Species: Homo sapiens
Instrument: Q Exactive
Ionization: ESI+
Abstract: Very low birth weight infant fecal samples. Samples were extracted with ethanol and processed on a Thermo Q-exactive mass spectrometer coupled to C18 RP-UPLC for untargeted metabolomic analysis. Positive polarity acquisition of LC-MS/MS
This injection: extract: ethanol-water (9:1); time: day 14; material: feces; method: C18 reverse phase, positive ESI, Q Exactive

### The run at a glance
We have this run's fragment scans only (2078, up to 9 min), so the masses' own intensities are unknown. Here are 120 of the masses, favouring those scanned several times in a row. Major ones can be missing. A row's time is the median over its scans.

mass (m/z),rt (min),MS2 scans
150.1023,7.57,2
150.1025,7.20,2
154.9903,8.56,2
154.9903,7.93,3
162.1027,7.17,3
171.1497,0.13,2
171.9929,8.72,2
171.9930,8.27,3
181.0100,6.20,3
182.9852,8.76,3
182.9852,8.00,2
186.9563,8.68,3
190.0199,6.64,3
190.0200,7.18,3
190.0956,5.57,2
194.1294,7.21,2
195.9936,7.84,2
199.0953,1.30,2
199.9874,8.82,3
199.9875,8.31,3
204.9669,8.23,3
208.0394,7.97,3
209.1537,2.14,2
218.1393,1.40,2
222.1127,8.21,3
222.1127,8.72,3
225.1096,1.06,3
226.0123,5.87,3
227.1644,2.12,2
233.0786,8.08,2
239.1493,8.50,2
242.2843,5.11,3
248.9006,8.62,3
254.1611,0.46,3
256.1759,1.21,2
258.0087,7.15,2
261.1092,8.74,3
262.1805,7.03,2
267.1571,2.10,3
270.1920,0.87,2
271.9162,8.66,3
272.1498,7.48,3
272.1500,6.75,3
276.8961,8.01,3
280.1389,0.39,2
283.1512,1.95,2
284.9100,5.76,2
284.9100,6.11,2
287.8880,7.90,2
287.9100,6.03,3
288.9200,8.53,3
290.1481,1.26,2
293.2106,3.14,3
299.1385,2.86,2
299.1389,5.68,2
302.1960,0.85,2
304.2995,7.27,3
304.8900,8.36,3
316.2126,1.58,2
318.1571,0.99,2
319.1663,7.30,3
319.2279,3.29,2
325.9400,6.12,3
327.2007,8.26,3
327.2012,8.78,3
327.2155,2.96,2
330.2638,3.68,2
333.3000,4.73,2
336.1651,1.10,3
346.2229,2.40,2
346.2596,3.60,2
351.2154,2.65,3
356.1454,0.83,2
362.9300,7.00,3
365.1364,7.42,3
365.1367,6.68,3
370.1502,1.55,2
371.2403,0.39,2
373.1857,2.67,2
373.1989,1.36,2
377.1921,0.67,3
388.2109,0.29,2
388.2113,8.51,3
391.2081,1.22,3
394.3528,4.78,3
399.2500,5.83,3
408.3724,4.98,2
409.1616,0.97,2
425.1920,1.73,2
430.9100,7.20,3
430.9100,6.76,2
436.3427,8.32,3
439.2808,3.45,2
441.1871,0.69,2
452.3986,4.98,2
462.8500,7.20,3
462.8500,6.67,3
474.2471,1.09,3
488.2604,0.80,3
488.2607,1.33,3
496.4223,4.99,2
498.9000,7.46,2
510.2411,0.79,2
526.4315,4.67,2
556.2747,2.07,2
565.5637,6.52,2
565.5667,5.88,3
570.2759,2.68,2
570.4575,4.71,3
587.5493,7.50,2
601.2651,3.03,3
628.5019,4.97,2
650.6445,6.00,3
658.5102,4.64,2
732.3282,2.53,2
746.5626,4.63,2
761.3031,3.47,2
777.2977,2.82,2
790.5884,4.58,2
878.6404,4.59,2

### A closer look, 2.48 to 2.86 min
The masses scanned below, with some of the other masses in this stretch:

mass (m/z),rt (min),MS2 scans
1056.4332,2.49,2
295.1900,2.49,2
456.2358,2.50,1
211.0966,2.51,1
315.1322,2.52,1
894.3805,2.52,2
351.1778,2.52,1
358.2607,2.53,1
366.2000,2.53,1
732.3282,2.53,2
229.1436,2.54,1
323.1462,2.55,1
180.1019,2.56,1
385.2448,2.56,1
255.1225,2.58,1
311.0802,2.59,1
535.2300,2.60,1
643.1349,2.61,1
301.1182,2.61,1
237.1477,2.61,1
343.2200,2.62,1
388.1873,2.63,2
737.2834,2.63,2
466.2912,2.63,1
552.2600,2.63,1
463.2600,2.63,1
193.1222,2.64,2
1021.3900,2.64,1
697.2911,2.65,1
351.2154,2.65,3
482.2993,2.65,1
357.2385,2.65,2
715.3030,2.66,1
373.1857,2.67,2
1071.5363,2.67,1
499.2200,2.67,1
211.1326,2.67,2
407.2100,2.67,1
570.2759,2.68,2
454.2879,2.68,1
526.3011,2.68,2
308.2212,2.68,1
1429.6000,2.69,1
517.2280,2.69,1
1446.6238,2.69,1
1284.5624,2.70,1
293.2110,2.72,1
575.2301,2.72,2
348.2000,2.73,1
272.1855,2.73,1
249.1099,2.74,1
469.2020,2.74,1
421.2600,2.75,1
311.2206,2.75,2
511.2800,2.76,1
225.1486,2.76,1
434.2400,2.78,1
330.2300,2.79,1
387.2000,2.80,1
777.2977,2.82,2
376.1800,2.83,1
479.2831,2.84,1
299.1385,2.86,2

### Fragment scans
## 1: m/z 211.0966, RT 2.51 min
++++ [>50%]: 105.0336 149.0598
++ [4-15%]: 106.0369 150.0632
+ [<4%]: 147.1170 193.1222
[M+H]+ of C11H14O4; a weak lead is 2-(2-Hydroxyethoxy)ethyl benzoate, O=C(OCCOCCO)c1ccccc1 or something close to it. Confidence 0.52. Class: Benzene and substituted derivatives.
Peak formulas, by exact mass:
  105.0336: C7H5O+
  149.0598: C9H9O2+ (loss of C2H6O2)
Candidates for C11H14O4 [M+H]+, with the chance of each:
  2-(2-Hydroxyethoxy)ethyl benzoate, O=C(OCCOCCO)c1ccccc1, p=44%
  other, p=56%

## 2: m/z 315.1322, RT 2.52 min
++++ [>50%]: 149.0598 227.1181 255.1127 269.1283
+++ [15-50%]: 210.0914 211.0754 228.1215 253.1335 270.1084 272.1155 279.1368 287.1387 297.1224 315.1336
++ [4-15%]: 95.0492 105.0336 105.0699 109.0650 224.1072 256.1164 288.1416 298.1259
Reads as metal adduct ion. Confidence 0.53.

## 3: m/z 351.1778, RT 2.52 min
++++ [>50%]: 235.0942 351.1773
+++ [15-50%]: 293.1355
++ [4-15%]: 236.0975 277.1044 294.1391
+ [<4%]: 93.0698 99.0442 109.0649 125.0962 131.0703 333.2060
Ion C17H28NaO6+, likely [M+Na]+ of C17H28O6; structure open. Confidence 0.88.
Peak formulas, by exact mass:
  235.0942: C11H16NaO4+
  277.1044: C13H18NaO5+ (loss of C4H10O)
  293.1355: C14H22NaO5+ (loss of C3H6O)
  351.1773: C17H28NaO6+ (precursor)

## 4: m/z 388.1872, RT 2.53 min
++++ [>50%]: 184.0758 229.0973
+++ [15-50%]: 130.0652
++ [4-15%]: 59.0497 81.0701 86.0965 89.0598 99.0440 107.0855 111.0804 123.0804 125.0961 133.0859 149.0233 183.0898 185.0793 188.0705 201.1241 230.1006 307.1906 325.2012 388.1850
Candidate ion formulas, none certain: C20H26N3O5+ 0.77. The first would be C20H25N3O5 as [M+H]+. If C20H26N3O5+: fragment formulas: 229.0973 C13H13N2O2+, 201.1241 C9H17N2O3+, 188.0705 C11H10NO2+, 184.0758 C12H10NO+, 149.0233 C8H5O3+, 130.0652 C9H8N+, 125.0961 C8H13O+, 123.0804 C8H11O+, 111.0804 C7H11O+, 107.0855 C8H11+, 99.0440 C5H7O2+, 86.0965 C5H12N+, 81.0701 C6H9+, 59.0497 C3H7O+.

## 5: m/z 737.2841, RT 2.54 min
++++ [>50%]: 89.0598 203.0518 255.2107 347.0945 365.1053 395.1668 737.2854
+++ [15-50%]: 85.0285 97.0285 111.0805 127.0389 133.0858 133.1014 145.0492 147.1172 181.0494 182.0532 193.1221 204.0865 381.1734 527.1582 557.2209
Ion formula probably C30H50NaO19+. This ion alone may not settle the call. Confidence 0.72.
Peak formulas, by exact mass:
  85.0285: C4H5O2+
  89.0598: C4H9O2+
  97.0285: C5H5O2+
  111.0805: C7H11O+
  127.0389: C6H7O3+
  133.0858: C6H13O3+
  133.1014: C10H13+
  145.0492: C6H9O4+
  147.1172: C11H15+
  181.0494: C9H9O4+
  193.1221: C12H17O2+
  203.0518: C6H12NaO6+
  255.2107: C19H27+
  347.0945: C12H20NaO10+
  365.1053: C12H22NaO11+
  557.2209: C24H38NaO13+
  737.2854: C30H50NaO19+ (precursor)

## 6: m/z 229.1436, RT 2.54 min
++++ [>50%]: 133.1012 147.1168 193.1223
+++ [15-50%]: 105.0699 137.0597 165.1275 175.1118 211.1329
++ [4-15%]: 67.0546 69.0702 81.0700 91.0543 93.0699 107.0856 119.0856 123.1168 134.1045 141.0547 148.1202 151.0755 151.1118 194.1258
Probably FA 12:2;O2, C12H20O4, as [M+H]+. Confidence 0.72.
Peak formulas, by exact mass:
  67.0546: C5H7+
  69.0702: C5H9+
  81.0700: C6H9+
  91.0543: C7H7+
  93.0699: C7H9+
  105.0699: C8H9+
  107.0856: C8H11+
  119.0856: C9H11+
  123.1168: C9H15+
  133.1012: C10H13+
  141.0547: C7H9O3+ (loss of C5H12O)
  147.1168: C11H15+
  151.0755: C9H11O2+
  151.1118: C10H15O+ (loss of C2H6O3)
  165.1275: C11H17O+ (loss of CH2O2 + H2O)
  175.1118: C12H15O+ (loss of 3 H2O)
  193.1223: C12H17O2+ (loss of 2 H2O)
  211.1329: C12H19O3+ (loss of H2O)

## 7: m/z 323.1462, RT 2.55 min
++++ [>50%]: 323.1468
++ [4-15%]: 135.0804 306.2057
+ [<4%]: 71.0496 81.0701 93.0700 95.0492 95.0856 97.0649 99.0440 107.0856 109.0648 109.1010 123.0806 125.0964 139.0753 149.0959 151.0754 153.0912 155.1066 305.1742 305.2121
The ion is C15H24NaO6+. This ion alone may not settle the call. Confidence 0.96.
Peak formulas, by exact mass:
  71.0496: C4H7O+
  81.0701: C6H9+
  93.0700: C7H9+
  95.0492: C6H7O+
  95.0856: C7H11+
  97.0649: C6H9O+
  99.0440: C5H7O2+
  107.0856: C8H11+
  109.0648: C7H9O+
  109.1010: C8H13+
  123.0806: C8H11O+
  125.0964: C8H13O+
  135.0804: C9H11O+
  139.0753: C8H11O2+
  149.0959: C10H13O+
  151.0754: C9H11O2+
  153.0912: C9H13O2+
  155.1066: C9H15O2+
  323.1468: C15H24NaO6+ (precursor)

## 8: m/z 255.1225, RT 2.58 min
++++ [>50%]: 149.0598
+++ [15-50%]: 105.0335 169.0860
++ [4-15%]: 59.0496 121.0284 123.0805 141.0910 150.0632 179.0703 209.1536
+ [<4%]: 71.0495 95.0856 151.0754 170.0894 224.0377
Tentatively 2-[2-(2-hydroxyethoxy)ethoxy]ethyl benzoate, O=C(OCCOCCOCCO)c1ccccc1 (C13H18O5, [M+H]+). Confidence 0.61. Class: Benzene and substituted derivatives.
Peak formulas, by exact mass:
  59.0496: C3H7O+
  105.0335: C7H5O+
  121.0284: C7H5O2+
  123.0805: C8H11O+
  141.0910: C8H13O2+
  149.0598: C9H9O2+
  169.0860: C9H13O3+ (loss of C4H6O2)
  179.0703: C10H11O3+ (loss of C3H8O2)
Candidates for C13H18O5 [M+H]+, with the chance of each:
  2-[2-(2-hydroxyethoxy)ethoxy]ethyl benzoate, O=C(OCCOCCOCCO)c1ccccc1, p=61%
  other, p=39%

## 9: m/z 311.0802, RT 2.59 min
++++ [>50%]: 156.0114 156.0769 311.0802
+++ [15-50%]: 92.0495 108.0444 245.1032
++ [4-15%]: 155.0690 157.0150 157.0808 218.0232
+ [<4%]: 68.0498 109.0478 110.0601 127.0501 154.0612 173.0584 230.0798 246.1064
Level 2: Sulfadimethoxine | C12H14N4O4S | [M+H]+ | COc1cc(NS(=O)(=O)c2ccc(N)cc2)nc(OC)n1 Ambiguous: Sulfadoxine (COc1ncnc(NS(=O)(=O)c2ccc(N)cc2)c1OC) fits too. Compound class: Benzenoids / Benzene and substituted derivatives.
Peak formulas, by exact mass:
  92.0495: C6H6N+
  108.0444: C6H6NO+
  110.0601: C6H8NO+
  127.0501: C5H7N2O2+
  154.0612: C6H8N3O2+
  156.0114: C6H6NO2S+
  156.0769: C6H10N3O2+
  218.0232: C6H8N3O4S+ (loss of C6H7N)
  245.1032: C12H13N4O2+ (loss of H2O2S)
  311.0802: C12H15N4O4S+ (precursor)

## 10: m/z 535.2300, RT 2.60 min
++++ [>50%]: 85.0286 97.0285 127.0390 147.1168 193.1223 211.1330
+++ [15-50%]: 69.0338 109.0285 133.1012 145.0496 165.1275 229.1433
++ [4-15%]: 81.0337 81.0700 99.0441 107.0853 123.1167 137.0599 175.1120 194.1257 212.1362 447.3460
Low-mass fragments fit 147.1168 C11H15+, 133.1012 C10H13+, 123.1167 C9H15+, 107.0853 C8H11+, 85.0286 C4H5O2+, 81.0700 C6H9+, 69.0338 C4H5O+. Candidate ion formulas, none certain: C29H36NaO8+ 0.15.

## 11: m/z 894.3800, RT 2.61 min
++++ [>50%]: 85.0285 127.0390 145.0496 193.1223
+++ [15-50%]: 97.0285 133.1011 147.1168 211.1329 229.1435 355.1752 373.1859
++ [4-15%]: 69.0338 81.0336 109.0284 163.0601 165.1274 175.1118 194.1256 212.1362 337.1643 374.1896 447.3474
Ion formula probably C36H64NO24+. Confidence 0.74.
Peak formulas, by exact mass:
  69.0338: C4H5O+
  81.0336: C5H5O+
  85.0285: C4H5O2+
  97.0285: C5H5O2+
  109.0284: C6H5O2+
  127.0390: C6H7O3+
  133.1011: C10H13+
  145.0496: C6H9O4+
  147.1168: C11H15+
  163.0601: C6H11O5+
  165.1274: C11H17O+
  175.1118: C12H15O+
  193.1223: C12H17O2+
  211.1329: C12H19O3+
  229.1435: C12H21O4+
  337.1643: C18H25O6+
  355.1752: C18H27O7+
  373.1859: C18H29O8+
  447.3474: C28H47O4+

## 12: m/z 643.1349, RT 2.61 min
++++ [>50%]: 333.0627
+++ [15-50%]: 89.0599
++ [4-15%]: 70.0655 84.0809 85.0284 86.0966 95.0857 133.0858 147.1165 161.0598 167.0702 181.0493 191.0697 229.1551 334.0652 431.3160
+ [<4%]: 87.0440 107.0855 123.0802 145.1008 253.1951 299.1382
Appears at about the same time as scan 9, and the two masses fit one molecule, C12H14N4O4S, as [M+H]+ there and [2M+Na]+ here. Going by this scan only: Low-mass fragments fit 89.0599 C4H9O2+, 86.0966 C5H12N+, 70.0655 C4H8N+.

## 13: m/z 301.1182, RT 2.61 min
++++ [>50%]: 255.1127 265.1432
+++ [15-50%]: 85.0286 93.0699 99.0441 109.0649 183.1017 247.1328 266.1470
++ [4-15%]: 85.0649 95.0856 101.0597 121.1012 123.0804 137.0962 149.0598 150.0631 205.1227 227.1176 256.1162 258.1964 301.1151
Ion formula probably C16H17N2O4+. Confidence 0.70.
Peak formulas, by exact mass:
  85.0286: C4H5O2+
  85.0649: C5H9O+
  93.0699: C7H9+
  95.0856: C7H11+
  99.0441: C5H7O2+
  101.0597: C5H9O2+
  109.0649: C7H9O+
  121.1012: C9H13+
  123.0804: C8H11O+
  137.0962: C9H13O+
  149.0598: C9H9O2+
  205.1227: C13H17O2+ (loss of C3N2O2)
  227.1176: C14H15N2O+ (loss of C2H2O3)
  255.1127: C15H15N2O2+ (loss of CH2O2)
  301.1151: C16H17N2O4+ (precursor)

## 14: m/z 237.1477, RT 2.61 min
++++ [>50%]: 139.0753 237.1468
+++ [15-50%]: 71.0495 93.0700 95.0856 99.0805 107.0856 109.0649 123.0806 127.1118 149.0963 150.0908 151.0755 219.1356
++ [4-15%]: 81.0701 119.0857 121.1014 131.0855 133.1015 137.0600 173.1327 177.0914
Losses from the precursor: CH2O2 + H2O to 173.1327. Low-mass fragments fit 173.1327 C13H17+, 133.1015 C10H13+, 131.0855 C10H11+, 121.1014 C9H13+, 119.0857 C9H11+, 107.0856 C8H11+, 95.0856 C7H11+, 93.0700 C7H9+, 81.0701 C6H9+, 71.0495 C4H7O+.

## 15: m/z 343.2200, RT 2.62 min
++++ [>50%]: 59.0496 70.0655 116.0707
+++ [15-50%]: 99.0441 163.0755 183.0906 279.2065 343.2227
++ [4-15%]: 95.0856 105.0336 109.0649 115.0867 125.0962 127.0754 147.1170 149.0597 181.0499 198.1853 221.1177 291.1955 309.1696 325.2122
Ion formula probably C17H31N2O5+. Confidence 0.73.
Peak formulas, by exact mass:
  59.0496: C3H7O+
  70.0655: C4H8N+
  95.0856: C7H11+
  99.0441: C5H7O2+
  105.0336: C7H5O+
  109.0649: C7H9O+
  115.0867: C5H11N2O+
  116.0707: C5H10NO2+
  125.0962: C8H13O+
  127.0754: C7H11O2+
  147.1170: C11H15+
  149.0597: C9H9O2+
  163.0755: C10H11O2+
  181.0499: C9H9O4+
  198.1853: C12H24NO+
  279.2065: C16H27N2O2+ (loss of CH2O2 + H2O)
  325.2122: C17H29N2O4+ (loss of H2O)
  343.2227: C17H31N2O5+ (precursor)

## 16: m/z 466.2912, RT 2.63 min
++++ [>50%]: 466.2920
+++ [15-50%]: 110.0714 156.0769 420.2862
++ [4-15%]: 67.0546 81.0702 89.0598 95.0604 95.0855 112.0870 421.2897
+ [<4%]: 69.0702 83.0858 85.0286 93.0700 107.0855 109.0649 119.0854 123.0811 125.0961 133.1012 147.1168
Ion formula probably C24H40N3O6+. Confidence 0.64.
Peak formulas, by exact mass:
  67.0546: C5H7+
  69.0702: C5H9+
  81.0702: C6H9+
  83.0858: C6H11+
  85.0286: C4H5O2+
  93.0700: C7H9+
  95.0604: C5H7N2+
  95.0855: C7H11+
  107.0855: C8H11+
  109.0649: C7H9O+
  110.0714: C5H8N3+
  112.0870: C5H10N3+
  119.0854: C9H11+
  123.0811: C8H11O+
  125.0961: C8H13O+
  133.1012: C10H13+
  147.1168: C11H15+
  156.0769: C6H10N3O2+
  420.2862: C23H38N3O4+ (loss of CH2O2)
  466.2920: C24H40N3O6+ (precursor)

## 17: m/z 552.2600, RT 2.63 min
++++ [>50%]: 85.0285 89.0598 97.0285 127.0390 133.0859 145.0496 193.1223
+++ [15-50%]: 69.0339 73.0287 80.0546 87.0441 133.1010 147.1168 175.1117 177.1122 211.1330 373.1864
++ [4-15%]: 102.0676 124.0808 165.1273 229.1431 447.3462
Low-mass fragments fit 147.1168 C11H15+, 133.1010 C10H13+, 89.0598 C4H9O2+, 87.0441 C4H7O2+, 85.0285 C4H5O2+, 73.0287 C3H5O2+, 69.0339 C4H5O+. Candidate ion formulas, none certain: C31H38NO8+ 0.22.

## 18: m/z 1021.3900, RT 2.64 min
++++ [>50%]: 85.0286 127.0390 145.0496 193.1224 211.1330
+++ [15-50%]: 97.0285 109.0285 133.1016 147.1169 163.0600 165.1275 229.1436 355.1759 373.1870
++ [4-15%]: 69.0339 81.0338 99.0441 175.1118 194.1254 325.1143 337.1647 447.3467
Low-mass fragments fit 147.1169 C11H15+, 133.1016 C10H13+, 85.0286 C4H5O2+, 81.0338 C5H5O+, 69.0339 C4H5O+.

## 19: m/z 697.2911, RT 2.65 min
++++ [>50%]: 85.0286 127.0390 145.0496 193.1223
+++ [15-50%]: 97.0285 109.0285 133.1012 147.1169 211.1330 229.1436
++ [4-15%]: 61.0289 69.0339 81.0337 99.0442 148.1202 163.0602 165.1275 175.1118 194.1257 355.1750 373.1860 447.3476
Ion formula probably C30H49O18+. Confidence 0.50.
Peak formulas, by exact mass:
  61.0289: C2H5O2+
  69.0339: C4H5O+
  81.0337: C5H5O+
  85.0286: C4H5O2+
  97.0285: C5H5O2+
  99.0442: C5H7O2+
  109.0285: C6H5O2+
  127.0390: C6H7O3+
  133.1012: C10H13+
  145.0496: C6H9O4+
  147.1169: C11H15+
  163.0602: C6H11O5+
  165.1275: C11H17O+
  175.1118: C12H15O+
  193.1223: C12H17O2+
  211.1330: C12H19O3+
  229.1436: C12H21O4+
  355.1750: C18H27O7+
  373.1860: C18H29O8+

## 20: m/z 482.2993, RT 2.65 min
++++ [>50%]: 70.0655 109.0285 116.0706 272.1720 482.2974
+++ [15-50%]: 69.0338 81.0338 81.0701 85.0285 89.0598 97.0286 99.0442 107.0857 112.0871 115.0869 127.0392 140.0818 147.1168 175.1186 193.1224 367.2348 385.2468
Low-mass fragments fit 147.1168 C11H15+, 116.0706 C5H10NO2+, 115.0869 C5H11N2O+, 107.0857 C8H11+, 89.0598 C4H9O2+, 85.0285 C4H5O2+, 81.0701 C6H9+, 81.0338 C5H5O+, 70.0655 C4H8N+, 69.0338 C4H5O+.

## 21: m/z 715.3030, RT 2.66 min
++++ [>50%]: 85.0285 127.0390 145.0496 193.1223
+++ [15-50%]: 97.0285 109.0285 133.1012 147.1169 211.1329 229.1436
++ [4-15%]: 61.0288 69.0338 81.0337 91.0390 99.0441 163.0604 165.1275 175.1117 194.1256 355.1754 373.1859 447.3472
Ion formula probably C30H51O19+. Confidence 0.69.
Peak formulas, by exact mass:
  61.0288: C2H5O2+
  69.0338: C4H5O+
  81.0337: C5H5O+
  85.0285: C4H5O2+
  91.0390: C3H7O3+
  97.0285: C5H5O2+
  99.0441: C5H7O2+
  109.0285: C6H5O2+
  127.0390: C6H7O3+
  133.1012: C10H13+
  145.0496: C6H9O4+
  147.1169: C11H15+
  163.0604: C6H11O5+
  165.1275: C11H17O+
  175.1117: C12H15O+
  193.1223: C12H17O2+
  211.1329: C12H19O3+
  229.1436: C12H21O4+
  355.1754: C18H27O7+
  373.1859: C18H29O8+

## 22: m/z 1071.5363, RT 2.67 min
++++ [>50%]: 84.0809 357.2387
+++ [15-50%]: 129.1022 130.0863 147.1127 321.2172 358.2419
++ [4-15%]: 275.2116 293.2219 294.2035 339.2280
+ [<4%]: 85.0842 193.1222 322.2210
Low-mass fragments fit 147.1127 C6H15N2O2+, 84.0809 C5H10N+.

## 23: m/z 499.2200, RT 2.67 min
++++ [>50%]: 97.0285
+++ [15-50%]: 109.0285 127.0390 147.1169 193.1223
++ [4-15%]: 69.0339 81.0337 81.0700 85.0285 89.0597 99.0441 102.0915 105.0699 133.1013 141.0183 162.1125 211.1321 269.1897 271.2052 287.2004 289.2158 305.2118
Ion formula probably C24H35O11+. This ion alone may not settle the call. Confidence 0.66.
Peak formulas, by exact mass:
  69.0339: C4H5O+
  81.0337: C5H5O+
  81.0700: C6H9+
  85.0285: C4H5O2+
  89.0597: C4H9O2+
  97.0285: C5H5O2+
  99.0441: C5H7O2+
  105.0699: C8H9+
  109.0285: C6H5O2+
  127.0390: C6H7O3+
  133.1013: C10H13+
  141.0183: C6H5O4+
  147.1169: C11H15+
  193.1223: C12H17O2+
  211.1321: C12H19O3+
  269.1897: C19H25O+
  271.2052: C19H27O+
  287.2004: C19H27O2+
  289.2158: C19H29O2+
  305.2118: C19H29O3+

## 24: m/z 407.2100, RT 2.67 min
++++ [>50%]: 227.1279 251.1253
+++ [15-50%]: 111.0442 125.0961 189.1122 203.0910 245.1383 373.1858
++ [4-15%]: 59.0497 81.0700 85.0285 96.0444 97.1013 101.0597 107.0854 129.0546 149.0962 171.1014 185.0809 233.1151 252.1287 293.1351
Low-mass fragments fit 107.0854 C8H11+, 97.1013 C7H13+, 85.0285 C4H5O2+, 81.0700 C6H9+, 59.0497 C3H7O+.

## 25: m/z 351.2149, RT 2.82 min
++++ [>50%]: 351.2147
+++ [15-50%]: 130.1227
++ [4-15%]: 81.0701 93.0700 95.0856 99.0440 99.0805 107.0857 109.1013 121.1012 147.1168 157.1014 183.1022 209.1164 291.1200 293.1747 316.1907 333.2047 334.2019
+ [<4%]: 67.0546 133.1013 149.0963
Ion formula probably C20H31O5+. A better scan would help confirm this. Confidence 0.84.
Peak formulas, by exact mass:
  67.0546: C5H7+
  81.0701: C6H9+
  93.0700: C7H9+
  95.0856: C7H11+
  99.0440: C5H7O2+
  99.0805: C6H11O+
  107.0857: C8H11+
  109.1013: C8H13+
  121.1012: C9H13+
  133.1013: C10H13+
  147.1168: C11H15+
  149.0963: C10H13O+
  157.1014: C12H13+
  183.1022: C10H15O3+
  209.1164: C12H17O3+
  293.1747: C17H25O4+ (loss of C3H6O)
  333.2047: C20H29O4+ (loss of H2O)
  351.2147: C20H31O5+ (precursor)

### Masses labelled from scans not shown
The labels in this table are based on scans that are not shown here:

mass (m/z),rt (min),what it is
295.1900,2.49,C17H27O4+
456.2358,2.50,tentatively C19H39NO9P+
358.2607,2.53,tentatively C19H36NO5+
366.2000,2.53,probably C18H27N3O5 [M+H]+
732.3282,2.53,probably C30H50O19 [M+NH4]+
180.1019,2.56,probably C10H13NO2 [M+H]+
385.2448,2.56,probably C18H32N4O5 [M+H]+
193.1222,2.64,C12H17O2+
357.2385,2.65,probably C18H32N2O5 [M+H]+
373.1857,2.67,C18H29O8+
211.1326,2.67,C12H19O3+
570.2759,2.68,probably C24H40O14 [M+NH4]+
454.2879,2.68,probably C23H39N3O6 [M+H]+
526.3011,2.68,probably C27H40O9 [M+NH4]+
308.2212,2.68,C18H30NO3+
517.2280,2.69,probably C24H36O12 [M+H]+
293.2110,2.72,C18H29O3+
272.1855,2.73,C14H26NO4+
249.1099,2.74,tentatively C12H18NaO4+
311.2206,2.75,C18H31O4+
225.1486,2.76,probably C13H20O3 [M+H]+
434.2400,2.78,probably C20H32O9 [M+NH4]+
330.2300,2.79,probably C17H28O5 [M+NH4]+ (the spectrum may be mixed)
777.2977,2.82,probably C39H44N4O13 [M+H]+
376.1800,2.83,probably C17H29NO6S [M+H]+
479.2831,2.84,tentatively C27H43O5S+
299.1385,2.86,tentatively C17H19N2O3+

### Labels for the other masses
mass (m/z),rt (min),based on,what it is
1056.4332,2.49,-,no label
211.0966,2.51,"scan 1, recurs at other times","tentatively 2-(2-Hydroxyethoxy)ethyl benzoate or an isomer, C11H14O4 [M+H]+, usually a lab contaminant (perhaps background, or a peak's tail)"
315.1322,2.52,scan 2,probably a metal adduct ion
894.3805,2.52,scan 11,tentatively C36H64NO24+
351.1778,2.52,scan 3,probably C17H28O6 [M+Na]+
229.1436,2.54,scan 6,"likely FA 12:2;O2, C12H20O4 [M+H]+"
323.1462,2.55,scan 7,probably C15H24NaO6+
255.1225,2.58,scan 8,"tentatively 2-[2-(2-hydroxyethoxy)ethoxy]ethyl benzoate, C13H18O5 [M+H]+, usually a lab contaminant"
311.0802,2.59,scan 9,"putatively Sulfadimethoxine or an isomer, C12H14N4O4S [M+H]+, often an added standard"
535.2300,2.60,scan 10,no label
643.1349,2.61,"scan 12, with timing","probably [2M+Na]+ of the molecule that gives 311.0802 (putatively Sulfadimethoxine or an isomer), often an added standard"
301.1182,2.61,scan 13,tentatively C16H17N2O4+
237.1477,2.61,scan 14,no label
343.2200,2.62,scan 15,tentatively C17H31N2O5+
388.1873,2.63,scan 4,no label
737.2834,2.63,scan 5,tentatively C30H50NaO19+
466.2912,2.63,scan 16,tentatively C24H40N3O6+
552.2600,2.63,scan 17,no label
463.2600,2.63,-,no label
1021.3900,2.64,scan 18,no label
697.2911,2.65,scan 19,tentatively C30H49O18+
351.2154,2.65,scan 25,tentatively C20H31O5+
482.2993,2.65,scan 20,no label
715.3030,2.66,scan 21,tentatively C30H51O19+
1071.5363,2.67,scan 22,no label
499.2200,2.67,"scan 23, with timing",probably [M+H-H2O]+ of the molecule that gives 517.2280 (C24H36O12)
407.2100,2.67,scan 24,no label
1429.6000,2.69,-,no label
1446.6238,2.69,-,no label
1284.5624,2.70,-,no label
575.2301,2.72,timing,probably [M+Na]+ of the molecule that gives 570.2759 (C24H40O14)
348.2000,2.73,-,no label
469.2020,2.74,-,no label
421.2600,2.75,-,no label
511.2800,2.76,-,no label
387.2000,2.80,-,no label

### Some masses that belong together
- At 2.59 min, 2 masses probably come from one molecule, putatively Sulfadimethoxine or an isomer (C12H14N4O4S), often an added standard: 311.0802 [M+H]+ and 643.1349 [2M+Na]+.
- At 2.68 min, 2 masses probably come from one molecule, C24H40O14: 570.2759 [M+NH4]+ and 575.2301 [M+Na]+.
- At 2.69 min, 2 masses probably come from one molecule, C24H36O12: 517.2280 [M+H]+ and 499.2200 [M+H-H2O]+.